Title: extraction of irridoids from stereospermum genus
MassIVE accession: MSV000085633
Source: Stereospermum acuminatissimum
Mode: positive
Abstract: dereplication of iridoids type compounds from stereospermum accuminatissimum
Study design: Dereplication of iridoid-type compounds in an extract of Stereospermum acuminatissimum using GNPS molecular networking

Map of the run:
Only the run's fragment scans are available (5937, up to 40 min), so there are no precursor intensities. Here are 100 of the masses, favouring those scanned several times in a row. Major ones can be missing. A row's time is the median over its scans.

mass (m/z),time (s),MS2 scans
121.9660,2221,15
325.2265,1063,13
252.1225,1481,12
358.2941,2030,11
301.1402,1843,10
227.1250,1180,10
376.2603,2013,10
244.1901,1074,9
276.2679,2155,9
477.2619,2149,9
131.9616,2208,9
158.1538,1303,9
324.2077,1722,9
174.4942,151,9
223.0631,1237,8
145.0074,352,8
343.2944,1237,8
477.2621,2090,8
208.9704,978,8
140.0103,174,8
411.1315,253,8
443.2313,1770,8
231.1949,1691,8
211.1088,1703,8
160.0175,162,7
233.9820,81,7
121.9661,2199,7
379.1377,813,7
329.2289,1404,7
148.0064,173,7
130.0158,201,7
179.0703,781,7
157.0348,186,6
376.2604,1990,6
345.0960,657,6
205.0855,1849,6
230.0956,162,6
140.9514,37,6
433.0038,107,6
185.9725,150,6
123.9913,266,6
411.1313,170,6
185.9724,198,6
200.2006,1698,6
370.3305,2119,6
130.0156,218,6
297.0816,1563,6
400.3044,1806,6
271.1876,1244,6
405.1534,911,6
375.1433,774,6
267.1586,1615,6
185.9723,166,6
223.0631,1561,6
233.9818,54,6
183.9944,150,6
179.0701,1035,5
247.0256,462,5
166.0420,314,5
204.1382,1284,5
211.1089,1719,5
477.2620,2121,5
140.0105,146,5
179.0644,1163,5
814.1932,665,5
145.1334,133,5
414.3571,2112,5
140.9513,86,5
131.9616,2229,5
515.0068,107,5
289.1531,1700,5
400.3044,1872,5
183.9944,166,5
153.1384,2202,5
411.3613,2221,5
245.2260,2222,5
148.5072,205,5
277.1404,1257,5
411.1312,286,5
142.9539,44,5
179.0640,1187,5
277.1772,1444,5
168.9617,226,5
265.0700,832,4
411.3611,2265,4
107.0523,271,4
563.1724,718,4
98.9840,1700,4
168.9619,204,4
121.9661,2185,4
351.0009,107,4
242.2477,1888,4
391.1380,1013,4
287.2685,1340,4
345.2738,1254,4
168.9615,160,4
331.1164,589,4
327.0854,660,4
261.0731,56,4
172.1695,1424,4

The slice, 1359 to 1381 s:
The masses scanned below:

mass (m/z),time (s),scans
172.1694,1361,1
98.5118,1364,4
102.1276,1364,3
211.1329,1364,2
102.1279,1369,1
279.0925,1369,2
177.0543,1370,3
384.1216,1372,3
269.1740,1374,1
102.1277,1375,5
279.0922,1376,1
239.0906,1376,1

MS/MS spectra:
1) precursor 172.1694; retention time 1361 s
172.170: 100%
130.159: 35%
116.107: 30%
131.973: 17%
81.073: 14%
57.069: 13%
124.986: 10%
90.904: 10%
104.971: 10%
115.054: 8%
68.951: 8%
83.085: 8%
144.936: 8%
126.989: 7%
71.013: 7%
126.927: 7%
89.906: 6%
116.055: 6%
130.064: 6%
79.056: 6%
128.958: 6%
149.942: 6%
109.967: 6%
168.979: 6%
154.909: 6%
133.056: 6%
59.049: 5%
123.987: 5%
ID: C10H22NO+; most likely C10H21NO as [M+H]+. No structure assigned.

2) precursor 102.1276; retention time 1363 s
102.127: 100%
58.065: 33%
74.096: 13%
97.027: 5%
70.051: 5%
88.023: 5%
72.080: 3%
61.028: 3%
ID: [M+H]+ of C6H15N, probably Triethylamine, CCN(CC)CC.
Fragment ions:
  m/z 102.127 precursor
  m/z 74.096 C4H12N+ (loss of C2H4)
  m/z 72.080 C4H10N+ (loss of C2H6)
  m/z 58.065 C3H8N+ (loss of C3H8)
Candidates for C6H15N [M+H]+, with the chance of each:
  0.70 Triethylamine, CCN(CC)CC
  0.30 other

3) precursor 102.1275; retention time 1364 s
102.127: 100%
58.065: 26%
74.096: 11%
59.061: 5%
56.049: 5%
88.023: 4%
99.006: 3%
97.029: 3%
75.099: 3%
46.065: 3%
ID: C6H16N+; most likely C6H15N as [M+H]+. No structure assigned.
Fragment ions:
  m/z 102.127 precursor
  m/z 74.096 C4H12N+ (loss of C2H4)
  m/z 58.065 C3H8N+ (loss of C3H8)
  m/z 46.065 C2H8N+ (loss of C4H8)
Candidates for C6H15N [M+H]+, with the chance of each:
  0.48 Triethylamine, CCN(CC)CC
  0.52 other

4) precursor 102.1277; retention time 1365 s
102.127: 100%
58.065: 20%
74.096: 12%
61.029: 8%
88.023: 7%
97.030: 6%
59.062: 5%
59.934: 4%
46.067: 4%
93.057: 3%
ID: The ion is C6H16N+. A better scan would help confirm this.

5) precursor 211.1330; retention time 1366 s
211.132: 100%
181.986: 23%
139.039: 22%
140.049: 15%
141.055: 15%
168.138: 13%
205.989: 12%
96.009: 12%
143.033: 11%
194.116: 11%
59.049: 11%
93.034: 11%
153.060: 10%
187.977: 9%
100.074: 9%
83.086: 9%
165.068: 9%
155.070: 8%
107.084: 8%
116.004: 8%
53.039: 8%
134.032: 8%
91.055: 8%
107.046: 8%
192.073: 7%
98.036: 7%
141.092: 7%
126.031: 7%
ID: Losses from the precursor: C4H8 to 155.070. Small ions: 155.070 C8H11O3+, 141.092 C8H13O2+, 141.055 C7H9O3+, 139.039 C7H7O3+, 91.055 C7H7+, 83.086 C6H11+, 59.049 C3H7O+, 53.039 C4H5+. Possible markers: 91.055 (benzyl or tropylium). Formula: undetermined. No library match.

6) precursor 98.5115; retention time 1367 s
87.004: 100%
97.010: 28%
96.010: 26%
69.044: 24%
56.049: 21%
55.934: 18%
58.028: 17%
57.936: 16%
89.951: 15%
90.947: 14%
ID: Formula: undetermined. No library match.

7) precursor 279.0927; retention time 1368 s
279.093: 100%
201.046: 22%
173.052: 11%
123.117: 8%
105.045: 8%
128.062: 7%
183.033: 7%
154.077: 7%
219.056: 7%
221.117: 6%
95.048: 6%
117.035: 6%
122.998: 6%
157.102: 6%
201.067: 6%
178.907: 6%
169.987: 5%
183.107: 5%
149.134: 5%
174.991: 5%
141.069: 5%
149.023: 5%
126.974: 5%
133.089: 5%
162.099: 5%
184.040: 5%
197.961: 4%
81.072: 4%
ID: [M+H]+ of C18H15OP; best candidate, uncertain: Triphenylphosphine oxide, O=P(c1ccccc1)(c1ccccc1)c1ccccc1.

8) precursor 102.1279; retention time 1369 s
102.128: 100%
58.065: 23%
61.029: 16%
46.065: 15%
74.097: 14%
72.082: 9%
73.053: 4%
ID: C6H16N+; most likely C6H15N as [M+H]+. No structure assigned.
Fragment ions:
  m/z 102.128 precursor
  m/z 74.097 C4H12N+ (loss of C2H4)
  m/z 58.065 C3H8N+ (loss of C3H8)
  m/z 46.065 C2H8N+ (loss of C4H8)
Candidates for C6H15N [M+H]+, with the chance of each:
  0.40 Triethylamine, CCN(CC)CC
  0.05 hexylamine, CCCCCCN
  0.55 other

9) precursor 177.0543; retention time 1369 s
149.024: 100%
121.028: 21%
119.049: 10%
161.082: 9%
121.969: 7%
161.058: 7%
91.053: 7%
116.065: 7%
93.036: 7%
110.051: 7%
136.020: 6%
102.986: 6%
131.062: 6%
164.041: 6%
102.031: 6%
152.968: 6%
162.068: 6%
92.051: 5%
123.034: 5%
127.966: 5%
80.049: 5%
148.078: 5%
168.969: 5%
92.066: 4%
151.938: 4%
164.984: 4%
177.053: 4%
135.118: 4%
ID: C10H9O3+; most likely C10H8O3 as [M+H]+. No structure assigned.
Fragment ions:
  m/z 177.053 precursor
  m/z 149.024 C8H5O3+ (loss of C2H4)
  m/z 121.028 C7H5O2+ (loss of C3H4O)
  m/z 119.049 C8H7O+ (loss of C2H2O2)

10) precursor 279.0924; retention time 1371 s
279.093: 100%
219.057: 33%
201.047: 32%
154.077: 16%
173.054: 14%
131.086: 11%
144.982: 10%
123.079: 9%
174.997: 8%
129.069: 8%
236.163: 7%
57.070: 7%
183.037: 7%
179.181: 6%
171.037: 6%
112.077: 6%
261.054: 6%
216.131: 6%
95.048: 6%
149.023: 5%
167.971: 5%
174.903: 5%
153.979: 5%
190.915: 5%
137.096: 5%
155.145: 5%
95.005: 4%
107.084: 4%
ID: The ion is C18H16OP+.

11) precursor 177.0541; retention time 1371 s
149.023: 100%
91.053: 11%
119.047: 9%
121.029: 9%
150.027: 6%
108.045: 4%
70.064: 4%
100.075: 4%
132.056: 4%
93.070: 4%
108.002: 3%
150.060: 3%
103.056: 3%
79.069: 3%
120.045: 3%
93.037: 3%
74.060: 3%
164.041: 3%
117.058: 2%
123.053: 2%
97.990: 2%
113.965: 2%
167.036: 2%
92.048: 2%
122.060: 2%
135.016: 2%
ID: C10H9O3+; most likely C10H8O3 as [M+H]+. No structure assigned. A better scan would help confirm this.
Fragment ions:
  m/z 149.023 C8H5O3+ (loss of C2H4)
  m/z 121.029 C7H5O2+ (loss of C3H4O)

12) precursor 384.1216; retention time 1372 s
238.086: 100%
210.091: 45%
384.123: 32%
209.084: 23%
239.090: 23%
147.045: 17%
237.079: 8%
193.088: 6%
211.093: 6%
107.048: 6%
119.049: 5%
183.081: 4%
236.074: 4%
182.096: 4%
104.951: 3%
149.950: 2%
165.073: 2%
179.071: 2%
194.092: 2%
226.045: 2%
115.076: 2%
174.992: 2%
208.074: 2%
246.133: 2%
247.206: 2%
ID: Formula candidates: C16H22N3O6S+ 0.37. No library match.

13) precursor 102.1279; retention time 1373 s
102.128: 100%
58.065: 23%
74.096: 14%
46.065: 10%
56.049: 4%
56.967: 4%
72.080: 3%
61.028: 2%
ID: C6H16N+; most likely C6H15N as [M+H]+. No structure assigned.
Fragment ions:
  m/z 102.128 precursor
  m/z 74.096 C4H12N+ (loss of C2H4)
  m/z 72.080 C4H10N+ (loss of C2H6)
  m/z 58.065 C3H8N+ (loss of C3H8)
  m/z 46.065 C2H8N+ (loss of C4H8)
Candidates for C6H15N [M+H]+, with the chance of each:
  0.46 Triethylamine, CCN(CC)CC
  0.54 other

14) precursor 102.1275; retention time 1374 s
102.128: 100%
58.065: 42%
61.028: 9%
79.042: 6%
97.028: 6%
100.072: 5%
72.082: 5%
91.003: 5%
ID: [M+H]+ of C6H15N, probably Triethylamine, CCN(CC)CC. A better scan would help confirm this.
Fragment ions:
  m/z 102.128 precursor
  m/z 72.082 C4H10N+ (loss of C2H6)
  m/z 58.065 C3H8N+ (loss of C3H8)
Candidates for C6H15N [M+H]+, with the chance of each:
  0.76 Triethylamine, CCN(CC)CC
  0.24 other

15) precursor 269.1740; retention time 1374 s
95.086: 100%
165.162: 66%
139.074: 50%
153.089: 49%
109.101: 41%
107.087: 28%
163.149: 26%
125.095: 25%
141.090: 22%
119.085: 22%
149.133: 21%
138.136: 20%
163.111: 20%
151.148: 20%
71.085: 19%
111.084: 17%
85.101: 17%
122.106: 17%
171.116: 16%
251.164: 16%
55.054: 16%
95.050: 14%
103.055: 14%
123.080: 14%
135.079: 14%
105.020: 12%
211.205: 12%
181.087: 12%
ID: The ion is C15H25O4+.

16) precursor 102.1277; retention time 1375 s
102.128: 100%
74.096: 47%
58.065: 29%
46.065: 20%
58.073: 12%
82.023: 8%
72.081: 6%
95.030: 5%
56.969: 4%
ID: Tentatively Triethylamine, CCN(CC)CC or a related isomer (C6H15N, [M+H]+).
Fragment ions:
  m/z 102.128 precursor
  m/z 74.096 C4H12N+ (loss of C2H4)
  m/z 72.081 C4H10N+ (loss of C2H6)
  m/z 58.065 C3H8N+ (loss of C3H8)
  m/z 46.065 C2H8N+ (loss of C4H8)
Candidates for C6H15N [M+H]+, with the chance of each:
  0.47 Triethylamine, CCN(CC)CC
  0.53 other

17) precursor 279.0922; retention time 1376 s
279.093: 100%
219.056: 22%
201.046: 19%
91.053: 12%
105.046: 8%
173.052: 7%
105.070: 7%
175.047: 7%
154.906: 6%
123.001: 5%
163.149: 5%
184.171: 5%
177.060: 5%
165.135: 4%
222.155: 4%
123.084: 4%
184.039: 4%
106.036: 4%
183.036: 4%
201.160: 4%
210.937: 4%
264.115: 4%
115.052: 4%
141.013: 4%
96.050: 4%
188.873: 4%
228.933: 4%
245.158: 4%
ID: Ion formula probably C18H16OP+.

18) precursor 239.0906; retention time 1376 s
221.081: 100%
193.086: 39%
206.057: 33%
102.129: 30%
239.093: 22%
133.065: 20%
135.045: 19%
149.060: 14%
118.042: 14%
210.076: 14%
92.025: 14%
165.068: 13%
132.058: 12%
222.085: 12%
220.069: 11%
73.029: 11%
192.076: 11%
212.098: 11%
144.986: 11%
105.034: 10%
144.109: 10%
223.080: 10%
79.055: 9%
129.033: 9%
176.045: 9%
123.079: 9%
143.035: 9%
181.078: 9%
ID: The ion is C12H15O5+.
Fragment ions:
  m/z 239.093 precursor
  m/z 221.081 C12H13O4+ (loss of H2O)
  m/z 206.057 C11H10O4+•
  m/z 193.086 C11H13O3+ (loss of CH2O2)
  m/z 149.060 C9H9O2+ (loss of C3H6O3)
  m/z 143.035 C6H7O4+ (loss of C6H8O)
  m/z 133.065 C9H9O+
  m/z 129.033 C9H5O+
  m/z 118.042 C8H6O+•
  m/z 105.034 C7H5O+
  m/z 92.025 C6H4O+•
  m/z 79.055 C6H7+
  m/z 73.029 C3H5O2+

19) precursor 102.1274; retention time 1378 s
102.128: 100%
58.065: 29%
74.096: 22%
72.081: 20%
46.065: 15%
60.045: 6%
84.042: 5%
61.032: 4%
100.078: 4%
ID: C6H16N+; most likely C6H15N as [M+H]+. No structure assigned. Likely class: Organonitrogen compounds.
Fragment ions:
  m/z 102.128 precursor
  m/z 74.096 C4H12N+ (loss of C2H4)
  m/z 72.081 C4H10N+ (loss of C2H6)
  m/z 58.065 C3H8N+ (loss of C3H8)
  m/z 46.065 C2H8N+ (loss of C4H8)
Candidates for C6H15N [M+H]+, with the chance of each:
  0.47 Triethylamine, CCN(CC)CC
  0.53 other

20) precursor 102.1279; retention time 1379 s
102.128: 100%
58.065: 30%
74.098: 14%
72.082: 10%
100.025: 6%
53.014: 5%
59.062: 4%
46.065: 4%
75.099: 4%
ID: [M+H]+ of C6H15N, probably Triethylamine, CCN(CC)CC. A better scan would help confirm this.
Fragment ions:
  m/z 102.128 precursor
  m/z 72.082 C4H10N+ (loss of C2H6)
  m/z 58.065 C3H8N+ (loss of C3H8)
  m/z 46.065 C2H8N+ (loss of C4H8)
Candidates for C6H15N [M+H]+, with the chance of each:
  0.74 Triethylamine, CCN(CC)CC
  0.26 other

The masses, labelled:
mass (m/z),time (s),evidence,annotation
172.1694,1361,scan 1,probably C10H21NO [M+H]+
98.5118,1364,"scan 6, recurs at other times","no label (perhaps background, or a peak's tail)"
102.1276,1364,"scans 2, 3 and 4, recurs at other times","likely Triethylamine, C6H15N [M+H]+, usually a lab contaminant (perhaps background, or a peak's tail)"
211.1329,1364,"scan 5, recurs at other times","no label (perhaps background, or a peak's tail)"
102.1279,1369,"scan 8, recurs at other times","probably C6H15N [M+H]+ (perhaps background, or a peak's tail)"
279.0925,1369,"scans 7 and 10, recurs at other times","tentatively Triphenylphosphine oxide, C18H15OP [M+H]+, usually a lab contaminant (perhaps background, or a peak's tail)"
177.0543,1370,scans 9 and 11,probably C10H8O3 [M+H]+
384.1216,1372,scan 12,no label
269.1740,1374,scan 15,probably C15H25O4+
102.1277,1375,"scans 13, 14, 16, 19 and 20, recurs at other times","likely Triethylamine, C6H15N [M+H]+, usually a lab contaminant (perhaps background, or a peak's tail)"
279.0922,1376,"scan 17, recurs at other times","tentatively C18H16OP+ (perhaps background, or a peak's tail)"
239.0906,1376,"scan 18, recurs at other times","C12H15O5+ (perhaps background, or a peak's tail)"